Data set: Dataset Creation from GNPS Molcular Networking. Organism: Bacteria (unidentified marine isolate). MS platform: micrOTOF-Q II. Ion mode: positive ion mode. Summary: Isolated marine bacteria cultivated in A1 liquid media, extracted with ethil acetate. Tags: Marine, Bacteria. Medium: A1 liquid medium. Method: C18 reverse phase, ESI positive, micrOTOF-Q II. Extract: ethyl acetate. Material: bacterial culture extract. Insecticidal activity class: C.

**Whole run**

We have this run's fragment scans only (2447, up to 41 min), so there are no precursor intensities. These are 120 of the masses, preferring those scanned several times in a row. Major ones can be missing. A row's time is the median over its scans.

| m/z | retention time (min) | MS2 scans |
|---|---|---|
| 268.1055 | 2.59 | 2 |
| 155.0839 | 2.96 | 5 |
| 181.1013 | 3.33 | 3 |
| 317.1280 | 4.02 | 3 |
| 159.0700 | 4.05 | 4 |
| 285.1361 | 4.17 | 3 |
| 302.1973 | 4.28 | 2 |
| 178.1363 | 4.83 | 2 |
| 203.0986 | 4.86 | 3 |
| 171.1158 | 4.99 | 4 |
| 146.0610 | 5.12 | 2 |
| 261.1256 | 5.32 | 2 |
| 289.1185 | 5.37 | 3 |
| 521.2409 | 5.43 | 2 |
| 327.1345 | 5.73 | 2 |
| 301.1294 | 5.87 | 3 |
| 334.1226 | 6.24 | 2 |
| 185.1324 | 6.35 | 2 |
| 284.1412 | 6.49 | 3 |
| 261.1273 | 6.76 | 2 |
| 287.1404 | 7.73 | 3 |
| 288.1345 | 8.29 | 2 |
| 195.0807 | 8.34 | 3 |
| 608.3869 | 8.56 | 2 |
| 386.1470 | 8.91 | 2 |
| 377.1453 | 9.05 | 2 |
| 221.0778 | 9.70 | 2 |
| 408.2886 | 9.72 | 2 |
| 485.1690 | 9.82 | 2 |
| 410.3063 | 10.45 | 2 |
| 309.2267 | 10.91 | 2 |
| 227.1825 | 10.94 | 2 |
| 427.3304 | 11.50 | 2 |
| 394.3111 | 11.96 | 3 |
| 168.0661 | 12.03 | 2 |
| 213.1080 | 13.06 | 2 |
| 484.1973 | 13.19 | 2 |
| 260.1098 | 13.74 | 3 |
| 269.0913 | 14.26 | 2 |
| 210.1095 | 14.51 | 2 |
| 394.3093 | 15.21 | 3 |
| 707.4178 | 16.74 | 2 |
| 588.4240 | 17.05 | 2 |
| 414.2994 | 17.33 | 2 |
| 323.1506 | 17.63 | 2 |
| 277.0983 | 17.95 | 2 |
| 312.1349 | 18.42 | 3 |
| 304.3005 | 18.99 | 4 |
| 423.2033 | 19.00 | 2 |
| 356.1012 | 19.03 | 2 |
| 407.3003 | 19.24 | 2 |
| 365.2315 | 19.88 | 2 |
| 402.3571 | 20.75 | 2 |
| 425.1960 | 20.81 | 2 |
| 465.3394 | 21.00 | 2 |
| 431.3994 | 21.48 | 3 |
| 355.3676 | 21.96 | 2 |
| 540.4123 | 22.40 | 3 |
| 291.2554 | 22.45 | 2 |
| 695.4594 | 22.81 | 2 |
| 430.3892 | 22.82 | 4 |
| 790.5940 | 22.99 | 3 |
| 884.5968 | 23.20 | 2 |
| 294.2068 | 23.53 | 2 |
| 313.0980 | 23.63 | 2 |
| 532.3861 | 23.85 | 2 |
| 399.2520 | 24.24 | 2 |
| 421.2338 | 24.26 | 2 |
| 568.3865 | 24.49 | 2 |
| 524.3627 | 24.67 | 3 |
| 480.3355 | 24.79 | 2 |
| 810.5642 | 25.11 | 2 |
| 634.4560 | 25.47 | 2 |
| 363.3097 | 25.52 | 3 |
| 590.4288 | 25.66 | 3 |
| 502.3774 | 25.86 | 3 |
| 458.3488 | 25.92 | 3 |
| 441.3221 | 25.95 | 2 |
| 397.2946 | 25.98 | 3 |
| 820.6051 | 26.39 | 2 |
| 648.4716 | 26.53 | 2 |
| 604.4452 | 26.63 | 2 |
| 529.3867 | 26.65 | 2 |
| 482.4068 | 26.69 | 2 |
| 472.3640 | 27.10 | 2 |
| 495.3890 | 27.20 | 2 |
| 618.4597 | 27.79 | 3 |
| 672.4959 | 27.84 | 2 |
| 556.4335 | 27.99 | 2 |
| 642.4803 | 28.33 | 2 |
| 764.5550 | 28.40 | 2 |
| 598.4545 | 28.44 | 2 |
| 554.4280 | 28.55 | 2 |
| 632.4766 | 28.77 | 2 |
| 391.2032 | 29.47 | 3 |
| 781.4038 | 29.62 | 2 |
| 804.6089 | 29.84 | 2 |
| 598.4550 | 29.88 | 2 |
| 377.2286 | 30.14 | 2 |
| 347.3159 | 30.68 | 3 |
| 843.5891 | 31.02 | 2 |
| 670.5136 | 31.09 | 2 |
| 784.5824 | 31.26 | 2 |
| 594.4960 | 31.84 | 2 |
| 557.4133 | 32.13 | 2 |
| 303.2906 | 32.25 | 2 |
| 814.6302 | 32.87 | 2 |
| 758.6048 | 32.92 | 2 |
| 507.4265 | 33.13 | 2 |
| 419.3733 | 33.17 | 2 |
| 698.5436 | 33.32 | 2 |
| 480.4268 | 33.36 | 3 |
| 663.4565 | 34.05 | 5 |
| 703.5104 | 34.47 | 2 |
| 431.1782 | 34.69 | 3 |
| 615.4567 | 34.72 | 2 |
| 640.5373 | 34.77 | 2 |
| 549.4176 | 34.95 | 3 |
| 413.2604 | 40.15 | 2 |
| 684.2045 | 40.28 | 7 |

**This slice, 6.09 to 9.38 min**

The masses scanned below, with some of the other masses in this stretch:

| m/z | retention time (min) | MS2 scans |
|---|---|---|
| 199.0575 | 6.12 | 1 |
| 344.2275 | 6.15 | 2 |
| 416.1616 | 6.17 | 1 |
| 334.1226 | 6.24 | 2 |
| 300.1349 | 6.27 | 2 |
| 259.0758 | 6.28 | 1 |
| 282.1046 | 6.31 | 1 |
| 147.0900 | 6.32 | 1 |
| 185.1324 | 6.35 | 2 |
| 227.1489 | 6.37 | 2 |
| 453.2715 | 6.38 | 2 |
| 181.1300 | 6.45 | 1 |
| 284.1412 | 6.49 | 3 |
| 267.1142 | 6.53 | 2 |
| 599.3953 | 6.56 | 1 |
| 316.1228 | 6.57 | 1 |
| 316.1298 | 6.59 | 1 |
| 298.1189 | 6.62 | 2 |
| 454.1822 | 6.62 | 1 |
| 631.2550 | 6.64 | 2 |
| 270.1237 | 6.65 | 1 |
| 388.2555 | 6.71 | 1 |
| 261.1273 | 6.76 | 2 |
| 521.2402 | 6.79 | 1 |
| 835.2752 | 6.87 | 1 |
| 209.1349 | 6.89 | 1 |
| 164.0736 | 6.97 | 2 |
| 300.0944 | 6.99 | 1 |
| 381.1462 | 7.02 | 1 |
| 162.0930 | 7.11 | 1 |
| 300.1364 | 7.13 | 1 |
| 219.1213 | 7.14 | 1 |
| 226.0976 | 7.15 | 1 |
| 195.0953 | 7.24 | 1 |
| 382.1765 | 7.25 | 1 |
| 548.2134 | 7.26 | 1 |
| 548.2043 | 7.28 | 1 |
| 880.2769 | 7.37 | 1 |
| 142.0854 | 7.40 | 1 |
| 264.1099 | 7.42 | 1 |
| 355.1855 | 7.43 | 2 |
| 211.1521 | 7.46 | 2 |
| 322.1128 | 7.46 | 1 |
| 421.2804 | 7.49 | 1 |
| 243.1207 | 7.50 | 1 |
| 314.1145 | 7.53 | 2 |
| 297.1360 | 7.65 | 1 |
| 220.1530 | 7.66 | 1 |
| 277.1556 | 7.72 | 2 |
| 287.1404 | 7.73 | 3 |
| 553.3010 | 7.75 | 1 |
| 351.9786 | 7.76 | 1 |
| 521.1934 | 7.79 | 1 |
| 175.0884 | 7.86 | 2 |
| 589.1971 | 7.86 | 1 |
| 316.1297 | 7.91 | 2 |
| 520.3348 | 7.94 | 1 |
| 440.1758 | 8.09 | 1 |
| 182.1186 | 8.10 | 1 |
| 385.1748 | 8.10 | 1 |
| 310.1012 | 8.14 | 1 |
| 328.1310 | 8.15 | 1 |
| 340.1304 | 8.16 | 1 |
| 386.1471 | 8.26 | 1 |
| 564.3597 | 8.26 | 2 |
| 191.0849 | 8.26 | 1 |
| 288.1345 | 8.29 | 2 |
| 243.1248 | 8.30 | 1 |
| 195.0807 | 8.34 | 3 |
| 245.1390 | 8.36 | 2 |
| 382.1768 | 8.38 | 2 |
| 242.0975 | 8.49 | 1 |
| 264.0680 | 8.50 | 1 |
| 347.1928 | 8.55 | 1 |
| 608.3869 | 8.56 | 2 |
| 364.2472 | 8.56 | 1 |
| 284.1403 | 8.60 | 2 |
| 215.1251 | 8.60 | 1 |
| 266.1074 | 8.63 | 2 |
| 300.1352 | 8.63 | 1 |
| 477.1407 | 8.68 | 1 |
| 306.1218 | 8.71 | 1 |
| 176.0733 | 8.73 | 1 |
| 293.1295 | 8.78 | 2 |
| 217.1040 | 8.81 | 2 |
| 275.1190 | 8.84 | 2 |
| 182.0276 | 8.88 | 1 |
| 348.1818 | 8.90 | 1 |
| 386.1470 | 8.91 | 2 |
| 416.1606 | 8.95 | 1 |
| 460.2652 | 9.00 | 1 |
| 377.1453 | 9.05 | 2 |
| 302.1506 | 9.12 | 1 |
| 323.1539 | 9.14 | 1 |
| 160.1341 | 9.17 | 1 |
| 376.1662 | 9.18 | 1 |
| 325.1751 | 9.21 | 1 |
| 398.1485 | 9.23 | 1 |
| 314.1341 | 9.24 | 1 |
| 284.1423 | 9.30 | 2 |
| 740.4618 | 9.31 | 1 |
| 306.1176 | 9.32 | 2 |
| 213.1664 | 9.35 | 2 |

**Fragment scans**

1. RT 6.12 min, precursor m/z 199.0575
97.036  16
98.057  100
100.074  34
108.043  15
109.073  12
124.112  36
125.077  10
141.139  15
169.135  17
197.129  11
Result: No formula scored well. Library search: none.

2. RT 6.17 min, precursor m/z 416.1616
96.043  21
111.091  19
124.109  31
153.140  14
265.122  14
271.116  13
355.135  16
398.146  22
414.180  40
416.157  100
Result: Losses from the precursor: H2O to 398.146. By mass alone: 153.140 C9H17N2+. No formula scored well. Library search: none.

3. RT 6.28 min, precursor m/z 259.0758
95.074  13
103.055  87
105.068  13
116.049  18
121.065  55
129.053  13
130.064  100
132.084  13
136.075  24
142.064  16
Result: Ranked ion formulas (unconfirmed): C10H15N2O4S+ 0.29. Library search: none.

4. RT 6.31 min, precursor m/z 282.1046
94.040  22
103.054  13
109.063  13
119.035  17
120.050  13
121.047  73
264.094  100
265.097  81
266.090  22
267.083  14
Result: Losses from the precursor: H2O to 264.094, C6H10O5 to 120.050. No formula scored well. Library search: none.

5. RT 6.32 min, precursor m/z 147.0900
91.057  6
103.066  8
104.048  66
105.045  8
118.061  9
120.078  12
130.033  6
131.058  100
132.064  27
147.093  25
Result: Losses from the precursor: HCN to 120.078. No formula scored well. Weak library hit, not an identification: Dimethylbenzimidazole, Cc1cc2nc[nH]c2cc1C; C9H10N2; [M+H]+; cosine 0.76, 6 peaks.

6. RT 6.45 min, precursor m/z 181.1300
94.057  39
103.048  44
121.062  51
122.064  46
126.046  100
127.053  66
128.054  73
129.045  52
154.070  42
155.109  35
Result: No formula scored well. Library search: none.

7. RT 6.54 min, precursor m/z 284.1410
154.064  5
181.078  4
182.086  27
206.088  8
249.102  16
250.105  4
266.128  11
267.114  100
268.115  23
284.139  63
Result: Ion C16H18N3O2+, likely [M+H]+ of C16H17N3O2; structure open. Confidence 0.99.
Peaks: 154.064 C11H8N+; 249.102 C16H13N2O+; 266.128 C16H16N3O+; 267.114 C16H15N2O2+; 284.139 C16H18N3O2+ precursor
Possible structures for C16H17N3O2 [M+H]+ (probability): NC(=O)C(CCO)Cc1nccc2c1[nH]c1ccccc12 (in silico) 16%; other 84%

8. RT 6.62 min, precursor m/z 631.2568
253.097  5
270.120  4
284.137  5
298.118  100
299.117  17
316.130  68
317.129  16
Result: Composition C32H35N6O8+; not identified further. Confidence 0.98.
Peaks: 284.137 C16H18N3O2+; 298.118 C16H16N3O3+

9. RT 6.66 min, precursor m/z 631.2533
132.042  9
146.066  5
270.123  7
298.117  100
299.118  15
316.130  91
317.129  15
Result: Composition C32H35N6O8+; not identified further. Confidence 0.98.
Peaks: 298.117 C16H16N3O3+

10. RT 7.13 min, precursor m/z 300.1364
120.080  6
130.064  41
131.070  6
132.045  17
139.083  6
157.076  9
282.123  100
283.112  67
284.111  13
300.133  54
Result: Ion C16H18N3O3+, likely [M+H]+ of C16H17N3O3; structure open. Confidence 0.97.
Peaks: 120.080 C8H10N+; 130.064 C9H8N+; 132.045 C8H6NO+; 157.076 C10H9N2+; 282.123 C16H16N3O2+; 300.133 C16H18N3O3+ precursor
Possible structures for C16H17N3O3 [M+H]+ (probability): O=C1C2CC3(O)c4ccccc4NC3N2C(=O)C2CCCN12 48%; other 52%

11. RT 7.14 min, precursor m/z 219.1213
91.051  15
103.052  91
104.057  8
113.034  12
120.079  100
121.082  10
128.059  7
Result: Ranked ion formulas (unconfirmed): C10H19O5+ 0.13. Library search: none.

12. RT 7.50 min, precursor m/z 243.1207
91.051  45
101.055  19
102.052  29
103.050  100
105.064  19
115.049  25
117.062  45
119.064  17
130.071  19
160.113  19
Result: By mass alone: 105.064 C3H9N2O2+. No formula scored well. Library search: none.

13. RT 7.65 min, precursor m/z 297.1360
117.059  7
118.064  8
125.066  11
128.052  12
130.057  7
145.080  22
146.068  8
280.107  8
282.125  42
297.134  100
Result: Losses from the precursor: NH3 to 280.107. Ranked ion formulas (unconfirmed): C13H21N4O2S+ 0.13. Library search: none.

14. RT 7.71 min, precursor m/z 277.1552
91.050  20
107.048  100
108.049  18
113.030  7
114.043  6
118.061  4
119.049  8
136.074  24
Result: Likely Cyclo(Tyr-Leu), CC(C)CC1NC(=O)C(Cc2ccc(O)cc2)NC1=O or a close isomer (C15H20N2O3, [M+H]+). Confidence 0.79.
Peaks: 91.050 C2H7N2O2+; 107.048 C7H7O+; 119.049 C8H7O+; 136.074 C8H10NO+
Possible structures for C15H20N2O3 [M+H]+ (probability): Cyclo(Tyr-Leu), CC(C)CC1NC(=O)C(Cc2ccc(O)cc2)NC1=O 28%; CCC(C)C1NC(=O)C(Cc2ccc(O)cc2)NC1=O 14%; other 58%

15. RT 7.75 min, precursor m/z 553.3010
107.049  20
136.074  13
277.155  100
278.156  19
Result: Comes out with scan 14, and the two masses fit one molecule, C15H20N2O3, as [M+H]+ there and [2M+H]+ here. That would make the ion C30H41N4O6+.
Peaks: 107.049 C7H7O+; 136.074 C8H10NO+

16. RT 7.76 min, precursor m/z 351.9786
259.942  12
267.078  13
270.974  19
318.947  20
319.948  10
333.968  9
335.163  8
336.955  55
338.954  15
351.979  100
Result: Losses from the precursor: H2O to 333.968. No formula scored well. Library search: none.

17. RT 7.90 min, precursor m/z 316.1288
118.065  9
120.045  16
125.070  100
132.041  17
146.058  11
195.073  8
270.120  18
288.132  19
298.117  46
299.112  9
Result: Ion C16H18N3O4+, likely [M+H]+ of C16H17N3O4; structure open. Confidence 0.84.
Peaks: 118.065 C8H8N+; 120.045 C7H6NO+; 125.070 C6H9N2O+; 146.058 C9H8NO+; 270.120 C15H16N3O2+; 288.132 C15H18N3O3+; 298.117 C16H16N3O3+
Possible structures for C16H17N3O4 [M+H]+ (probability): Asperochramide D, O=C1NC(CC2(O)C(=O)Nc3ccccc32)C(=O)N2CCCC12 18%; Maremycin D2, C=C1NC(=O)C(C(C)C2(O)C(=O)N(C)c3ccccc32)NC1=O 16%; other 66%

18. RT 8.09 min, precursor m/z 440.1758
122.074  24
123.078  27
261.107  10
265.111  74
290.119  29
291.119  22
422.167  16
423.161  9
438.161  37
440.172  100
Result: No formula scored well. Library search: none.

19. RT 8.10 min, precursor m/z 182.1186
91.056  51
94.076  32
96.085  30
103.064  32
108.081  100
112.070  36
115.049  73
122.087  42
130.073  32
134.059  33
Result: Ion C10H16NO2+, likely [M+H]+ of C10H15NO2; structure open. Some main peaks are unassigned, so the spectrum may be mixed.

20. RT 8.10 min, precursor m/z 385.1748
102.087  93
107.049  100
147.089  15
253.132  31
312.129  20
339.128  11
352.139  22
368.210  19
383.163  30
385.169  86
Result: Losses from the precursor: C5H8O4 to 253.132. No formula scored well. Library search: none.

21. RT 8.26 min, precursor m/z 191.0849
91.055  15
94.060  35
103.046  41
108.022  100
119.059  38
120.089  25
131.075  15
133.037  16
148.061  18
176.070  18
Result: Ranked ion formulas (unconfirmed): C7H15N2O2S+ 0.18. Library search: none.

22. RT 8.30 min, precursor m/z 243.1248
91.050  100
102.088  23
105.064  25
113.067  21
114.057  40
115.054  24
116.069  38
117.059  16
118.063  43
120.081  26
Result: No formula scored well. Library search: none.

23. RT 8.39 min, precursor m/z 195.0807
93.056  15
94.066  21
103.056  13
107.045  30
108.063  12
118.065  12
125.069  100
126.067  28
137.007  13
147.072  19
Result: Ranked ion formulas (unconfirmed): C6H15N2O3S+ 0.15. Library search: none.

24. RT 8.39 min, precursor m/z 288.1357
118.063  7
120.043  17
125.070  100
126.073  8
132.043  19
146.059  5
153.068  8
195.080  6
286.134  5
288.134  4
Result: Ion formula probably C15H18N3O3+. Confidence 0.80.
Peaks: 118.063 C8H8N+; 120.043 C7H6NO+; 125.070 C6H9N2O+; 132.043 C8H6NO+; 146.059 C9H8NO+; 153.068 C12H9+; 195.080 C14H11O+; 288.134 C15H18N3O3+ precursor

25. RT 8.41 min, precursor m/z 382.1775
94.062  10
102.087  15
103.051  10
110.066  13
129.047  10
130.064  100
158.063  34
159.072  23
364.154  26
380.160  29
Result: Ion formula probably C21H24N3O4+. A better scan would help confirm this.

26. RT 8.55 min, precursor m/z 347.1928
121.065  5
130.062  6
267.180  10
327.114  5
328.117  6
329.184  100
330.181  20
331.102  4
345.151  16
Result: Ranked ion formulas (unconfirmed): C19H27N2O4+ 0.17. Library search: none.

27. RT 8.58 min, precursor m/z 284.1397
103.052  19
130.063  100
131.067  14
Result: Composition C16H18N3O2+; not identified further. Confidence 1.00.
Peaks: 103.052 C3H7N2O2+; 130.063 C9H8N+

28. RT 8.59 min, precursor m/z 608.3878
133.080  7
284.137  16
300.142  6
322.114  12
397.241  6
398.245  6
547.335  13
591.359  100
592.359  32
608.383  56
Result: [M+NH4]+ of C26H54O14, probably HO-PEG13-OH, OCCOCCOCCOCCOCCOCCOCCOCCOCCOCCOCCOCCOCCO. A better scan would help confirm this. Confidence 0.70.
Peaks: 300.142 C14H22NO6+; 322.114 C12H20NO9+; 547.335 C24H51O13+; 591.359 C26H55O14+; 608.383 C26H58NO14+ precursor
Possible structures for C26H54O14 [M+NH4]+ (probability): HO-PEG13-OH, OCCOCCOCCOCCOCCOCCOCCOCCOCCOCCOCCOCCOCCO 70%; other 30%

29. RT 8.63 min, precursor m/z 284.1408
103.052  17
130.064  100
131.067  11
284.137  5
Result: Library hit: cyclo(L-Trp-L-Pro); C16H17N3O2; [M+H]+; O=C1NC(Cc2c[nH]c3ccccc23)C(=O)N2CCCC12.
Peaks: 103.052 C8H7+; 130.064 C9H8N+ indolylmethyl (quinolinium); 284.137 C16H18N3O2+ precursor

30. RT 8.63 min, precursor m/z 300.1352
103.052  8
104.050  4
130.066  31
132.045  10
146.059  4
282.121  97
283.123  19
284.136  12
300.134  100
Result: Ion C16H18N3O3+, likely [M+H]+ of C16H17N3O3; structure open. Confidence 0.84.
Peaks: 103.052 C8H7+; 104.050 C7H6N+; 130.066 C9H8N+; 132.045 C8H6NO+; 146.059 C9H8NO+; 282.121 C16H16N3O2+; 300.134 C16H18N3O3+ precursor
Possible structures for C16H17N3O3 [M+H]+ (probability): O=C1C2CC3(O)c4ccccc4NC3N2C(=O)C2CCCN12 22%; O=C1NC(CC23OC2Nc2ccccc23)C(=O)N2CCCC12 (in silico) 6%; CC12CCC(=O)N1C(Cc1c[nH]c3ccccc13)C(=O)N2O 4%; other 68%

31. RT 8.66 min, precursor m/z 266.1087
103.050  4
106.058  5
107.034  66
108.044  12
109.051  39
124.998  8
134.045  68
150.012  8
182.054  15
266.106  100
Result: Ion formula probably C11H16N5OS+. Confidence 0.70.
Peaks: 107.034 C4H3N4+; 108.044 C6H6NO+; 109.051 C4H5N4+; 134.045 C5H4N5+; 150.012 C6H4N3S+; 266.106 C11H16N5OS+ precursor
Possible structures for C11H15N5OS [M+H]+ (probability): CSc1nc(NCC=C(C)CO)c2[nH]cnc2n1 35%; CSc1nc(NC(O)C=C(C)C)c2[nH]cnc2n1 4%; other 61%

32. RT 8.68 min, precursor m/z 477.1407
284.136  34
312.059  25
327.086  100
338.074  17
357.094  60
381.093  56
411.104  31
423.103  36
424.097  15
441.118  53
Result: Ion C23H25O11+, likely [M+H]+ of C23H24O11; structure open. Confidence 0.93. Class: Flavonoids.
Peaks: 327.086 C18H15O6+; 357.094 C19H17O7+; 381.093 C21H17O7+; 411.104 C22H19O8+; 423.103 C23H19O8+; 441.118 C23H21O9+

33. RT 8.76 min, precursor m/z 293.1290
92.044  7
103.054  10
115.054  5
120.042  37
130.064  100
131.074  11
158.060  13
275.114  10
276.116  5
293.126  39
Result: Ion C18H17N2O2+, likely [M+H]+ of C18H16N2O2; structure open. Confidence 0.94.
Peaks: 103.054 C8H7+; 115.054 C9H7+; 130.064 C9H8N+; 158.060 C10H8NO+; 275.114 C18H15N2O+; 293.126 C18H17N2O2+ precursor

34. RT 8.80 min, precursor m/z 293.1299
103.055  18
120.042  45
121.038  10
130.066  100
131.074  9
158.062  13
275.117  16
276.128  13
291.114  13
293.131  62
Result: Ion C18H17N2O2+, likely [M+H]+ of C18H16N2O2; structure open. Confidence 0.81.
Peaks: 103.055 C8H7+; 121.038 C6H5N2O+; 130.066 C9H8N+; 275.117 C18H15N2O+; 293.131 C18H17N2O2+ precursor
Possible structures for C18H16N2O2 [M+H]+ (probability): N-(4-acetylphenyl)-2-(1H-indol-3-yl)acetamide, CC(=O)c1ccc(NC(=O)Cc2c[nH]c3ccccc23)cc1 6%; 2-(3-formylindol-1-yl)-N-(4-methylphenyl)acetamide, Cc1ccc(NC(=O)Cn2cc(C=O)c3ccccc32)cc1 4%; other 90%

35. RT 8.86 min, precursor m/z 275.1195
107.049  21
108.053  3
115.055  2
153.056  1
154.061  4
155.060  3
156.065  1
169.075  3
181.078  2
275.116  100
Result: Ion formula probably C18H15N2O+. Another ion of the same compound would help confirm this. Confidence 0.57.
Peaks: 107.049 C7H7O+; 115.055 C9H7+; 155.060 C10H7N2+; 169.075 C11H9N2+; 275.116 C18H15N2O+ precursor

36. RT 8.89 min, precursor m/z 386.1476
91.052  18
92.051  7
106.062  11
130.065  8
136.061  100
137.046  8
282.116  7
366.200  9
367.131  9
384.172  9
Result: Ion C18H20N5O5+, likely [M+H]+ of C18H19N5O5; structure open. Confidence 0.92. Class: Purine nucleosides. A better scan would help confirm this.
Peaks: 91.052 C7H7+; 130.065 C9H8N+; 137.046 C5H5N4O+; 282.116 C11H16N5O4+
Possible structures for C18H19N5O5 [M+H]+ (probability): Cc1ccc(C(=O)OCC2OC(n3cnc4c(N)ncnc43)C(O)C2O)cc1 12%; Nc1ncnc2c1ncn2C1OC(COC(=O)Cc2ccccc2)C(O)C1O 9%; other 79%

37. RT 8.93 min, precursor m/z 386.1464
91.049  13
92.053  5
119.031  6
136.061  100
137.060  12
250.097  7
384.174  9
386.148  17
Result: Ion C18H20N5O5+, likely [M+H]+ of C18H19N5O5; structure open. Confidence 0.94. Class: Purine nucleosides.
Peaks: 91.049 C2H7N2O2+; 137.060 C8H9O2+; 250.097 C15H12N3O+; 386.148 C18H20N5O5+ precursor
Possible structures for C18H19N5O5 [M+H]+ (probability): Cc1ccc(C(=O)OCC2OC(n3cnc4c(N)ncnc43)C(O)C2O)cc1 13%; Nc1ncnc2c1ncn2C1OC(COC(=O)Cc2ccccc2)C(O)C1O 10%; other 77%

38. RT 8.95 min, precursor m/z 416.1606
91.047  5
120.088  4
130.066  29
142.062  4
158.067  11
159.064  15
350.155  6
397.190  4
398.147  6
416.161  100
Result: C21H23FN3O5+ fits the precursor's mass; [M+H]+ of C21H22FN3O5. Structure not assigned.
Peaks: 159.064 C7H11O4+; 398.147 C21H21FN3O4+; 416.161 C21H23FN3O5+ precursor

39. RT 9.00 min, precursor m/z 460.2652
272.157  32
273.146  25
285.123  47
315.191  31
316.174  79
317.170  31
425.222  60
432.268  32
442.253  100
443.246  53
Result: Losses from the precursor: H2O to 442.253, CO to 432.268, H2O + NH3 to 425.222. Ranked ion formulas (unconfirmed): C25H38N3O3S+ 0.08. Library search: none.

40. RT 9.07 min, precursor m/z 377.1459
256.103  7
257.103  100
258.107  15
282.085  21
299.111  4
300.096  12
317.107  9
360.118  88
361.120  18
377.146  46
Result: [M+H]+ of C17H20N4O6, probably Riboflavin, Cc1cc2nc3c(=O)[nH]c(=O)nc-3n(CC(O)C(O)C(O)CO)c2cc1C. Confidence 0.74. Class: Pteridines and derivatives.
Peaks: 282.085 C15H12N3O3+; 299.111 C15H15N4O3+; 300.096 C15H14N3O4+; 360.118 C17H18N3O6+; 377.146 C17H21N4O6+ precursor
Possible structures for C17H20N4O6 [M+H]+ (probability): Riboflavin, Cc1cc2nc3c(=O)[nH]c(=O)nc-3n(CC(O)C(O)C(O)CO)c2cc1C 74%; Cc1cc(CC(O)C(O)C(O)CO)c2nc3[nH]c(=O)[nH]c(=O)c3nc2c1C 5%; other 21%

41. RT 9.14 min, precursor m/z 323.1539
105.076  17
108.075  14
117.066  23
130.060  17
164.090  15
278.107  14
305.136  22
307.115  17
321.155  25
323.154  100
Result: No formula scored well. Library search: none.

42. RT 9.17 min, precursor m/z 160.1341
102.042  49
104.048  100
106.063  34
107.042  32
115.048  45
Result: Ion formula probably C8H18NO2+. Some main peaks are unassigned, so the spectrum may be mixed.

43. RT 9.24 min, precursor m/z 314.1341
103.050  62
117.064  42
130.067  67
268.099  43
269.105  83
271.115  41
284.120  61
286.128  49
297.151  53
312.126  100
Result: Losses from the precursor: CH2O to 284.120. No formula scored well. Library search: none.

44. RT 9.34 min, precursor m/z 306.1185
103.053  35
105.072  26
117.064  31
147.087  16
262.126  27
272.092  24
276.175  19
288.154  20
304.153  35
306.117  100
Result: Composition C16H17N3NaO2+; not identified further. Another ion of the same compound would help confirm this.

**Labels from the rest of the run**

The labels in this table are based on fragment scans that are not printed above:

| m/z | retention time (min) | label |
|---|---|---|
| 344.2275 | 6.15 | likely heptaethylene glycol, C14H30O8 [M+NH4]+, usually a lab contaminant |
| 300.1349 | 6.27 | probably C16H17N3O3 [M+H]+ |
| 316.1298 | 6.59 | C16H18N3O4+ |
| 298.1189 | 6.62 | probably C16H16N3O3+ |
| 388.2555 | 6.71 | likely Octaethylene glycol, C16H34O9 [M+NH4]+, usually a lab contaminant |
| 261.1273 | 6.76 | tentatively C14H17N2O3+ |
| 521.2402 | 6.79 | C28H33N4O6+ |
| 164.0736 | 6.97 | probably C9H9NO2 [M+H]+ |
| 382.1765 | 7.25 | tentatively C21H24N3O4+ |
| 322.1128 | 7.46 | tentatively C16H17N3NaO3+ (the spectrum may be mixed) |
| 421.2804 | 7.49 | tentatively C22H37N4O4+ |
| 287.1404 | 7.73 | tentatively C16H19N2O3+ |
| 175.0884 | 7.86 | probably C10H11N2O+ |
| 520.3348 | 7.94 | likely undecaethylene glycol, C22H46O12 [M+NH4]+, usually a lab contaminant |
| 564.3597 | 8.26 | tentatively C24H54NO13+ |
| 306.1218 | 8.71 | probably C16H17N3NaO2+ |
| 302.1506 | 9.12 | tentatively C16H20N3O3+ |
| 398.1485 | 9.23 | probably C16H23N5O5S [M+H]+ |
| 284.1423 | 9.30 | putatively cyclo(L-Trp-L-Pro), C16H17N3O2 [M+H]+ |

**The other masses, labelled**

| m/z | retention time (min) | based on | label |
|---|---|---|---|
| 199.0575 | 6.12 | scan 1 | unlabelled |
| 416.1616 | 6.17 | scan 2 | unlabelled |
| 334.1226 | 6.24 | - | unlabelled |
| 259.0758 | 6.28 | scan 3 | unlabelled |
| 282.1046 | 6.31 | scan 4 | unlabelled |
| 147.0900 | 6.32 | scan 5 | unlabelled |
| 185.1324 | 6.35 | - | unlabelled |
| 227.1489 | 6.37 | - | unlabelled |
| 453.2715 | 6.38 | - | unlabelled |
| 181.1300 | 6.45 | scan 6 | unlabelled |
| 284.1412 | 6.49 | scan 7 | probably C16H17N3O2 [M+H]+ |
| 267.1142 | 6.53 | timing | probably [M+H-NH3]+ of the molecule that gives 284.1412 (C16H17N3O2) |
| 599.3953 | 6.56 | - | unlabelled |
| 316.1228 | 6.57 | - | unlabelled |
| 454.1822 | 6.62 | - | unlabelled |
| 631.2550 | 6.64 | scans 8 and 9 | C32H35N6O8+ |
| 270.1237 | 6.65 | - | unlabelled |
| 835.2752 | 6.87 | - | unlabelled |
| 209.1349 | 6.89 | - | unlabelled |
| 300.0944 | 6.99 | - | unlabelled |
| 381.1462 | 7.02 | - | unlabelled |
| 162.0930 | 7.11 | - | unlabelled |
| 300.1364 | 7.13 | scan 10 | probably C16H17N3O3 [M+H]+ |
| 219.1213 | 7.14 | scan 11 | unlabelled |
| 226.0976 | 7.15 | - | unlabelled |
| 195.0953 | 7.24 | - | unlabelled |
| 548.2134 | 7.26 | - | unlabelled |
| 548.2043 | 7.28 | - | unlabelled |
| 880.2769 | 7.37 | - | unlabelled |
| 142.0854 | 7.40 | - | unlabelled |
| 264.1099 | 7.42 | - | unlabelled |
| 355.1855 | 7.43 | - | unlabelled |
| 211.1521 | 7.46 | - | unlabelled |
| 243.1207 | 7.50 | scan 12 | unlabelled |
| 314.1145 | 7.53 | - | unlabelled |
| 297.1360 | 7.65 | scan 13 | unlabelled |
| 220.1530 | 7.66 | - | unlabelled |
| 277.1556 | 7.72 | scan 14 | likely Cyclo(Tyr-Leu) or an isomer, C15H20N2O3 [M+H]+ |
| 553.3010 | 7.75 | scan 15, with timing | probably [2M+H]+ of the molecule that gives 277.1556 (likely Cyclo(Tyr-Leu) or an isomer) |
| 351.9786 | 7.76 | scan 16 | unlabelled |
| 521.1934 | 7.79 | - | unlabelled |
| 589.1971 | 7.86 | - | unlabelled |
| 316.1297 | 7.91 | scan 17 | probably C16H17N3O4 [M+H]+ |
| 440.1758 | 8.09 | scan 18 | unlabelled |
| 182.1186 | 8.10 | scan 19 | probably C10H15NO2 [M+H]+ (the spectrum may be mixed) |
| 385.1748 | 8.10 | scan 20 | unlabelled |
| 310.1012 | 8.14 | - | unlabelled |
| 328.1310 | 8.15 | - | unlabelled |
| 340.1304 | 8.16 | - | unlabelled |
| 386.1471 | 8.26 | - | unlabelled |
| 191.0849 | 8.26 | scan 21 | unlabelled |
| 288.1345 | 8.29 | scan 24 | tentatively C15H18N3O3+ |
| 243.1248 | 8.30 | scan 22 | unlabelled |
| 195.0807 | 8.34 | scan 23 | unlabelled |
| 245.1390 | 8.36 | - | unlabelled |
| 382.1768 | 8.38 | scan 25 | tentatively C21H24N3O4+ |
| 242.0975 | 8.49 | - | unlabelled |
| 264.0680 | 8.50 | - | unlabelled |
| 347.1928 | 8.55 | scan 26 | unlabelled |
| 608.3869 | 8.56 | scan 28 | likely HO-PEG13-OH, C26H54O14 [M+NH4]+, usually a lab contaminant |
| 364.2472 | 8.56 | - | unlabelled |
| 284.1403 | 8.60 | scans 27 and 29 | putatively cyclo(L-Trp-L-Pro), C16H17N3O2 [M+H]+ |
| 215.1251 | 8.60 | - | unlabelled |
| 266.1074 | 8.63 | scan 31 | tentatively C11H16N5OS+ |
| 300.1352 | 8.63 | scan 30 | probably C16H17N3O3 [M+H]+ |
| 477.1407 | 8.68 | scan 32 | probably C23H24O11 [M+H]+ |
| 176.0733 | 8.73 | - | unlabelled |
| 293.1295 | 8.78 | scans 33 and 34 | probably C18H16N2O2 [M+H]+ |
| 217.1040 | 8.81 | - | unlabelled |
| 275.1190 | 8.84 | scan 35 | tentatively C18H15N2O+ |
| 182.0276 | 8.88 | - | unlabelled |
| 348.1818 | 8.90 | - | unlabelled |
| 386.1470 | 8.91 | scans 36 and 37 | probably C18H19N5O5 [M+H]+ |
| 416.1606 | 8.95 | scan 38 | probably C21H22FN3O5 [M+H]+ |
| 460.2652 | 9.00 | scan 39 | unlabelled |
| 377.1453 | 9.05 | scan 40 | likely Riboflavin, C17H20N4O6 [M+H]+ |
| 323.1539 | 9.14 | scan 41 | unlabelled |
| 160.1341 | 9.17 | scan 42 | tentatively C8H18NO2+ (the spectrum may be mixed) |
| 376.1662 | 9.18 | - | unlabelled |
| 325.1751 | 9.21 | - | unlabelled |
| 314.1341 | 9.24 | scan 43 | unlabelled |
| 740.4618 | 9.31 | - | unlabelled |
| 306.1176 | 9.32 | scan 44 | probably C16H17N3NaO2+ |
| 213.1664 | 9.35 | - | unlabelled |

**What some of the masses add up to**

- At 6.49 min, 2 masses probably come from one molecule, C16H17N3O2: 284.1412 [M+H]+ and 267.1142 [M+H-NH3]+.
- At 7.72 min, 2 masses probably come from one molecule, likely Cyclo(Tyr-Leu) or an isomer (C15H20N2O3): 277.1556 [M+H]+ and 553.3010 [2M+H]+.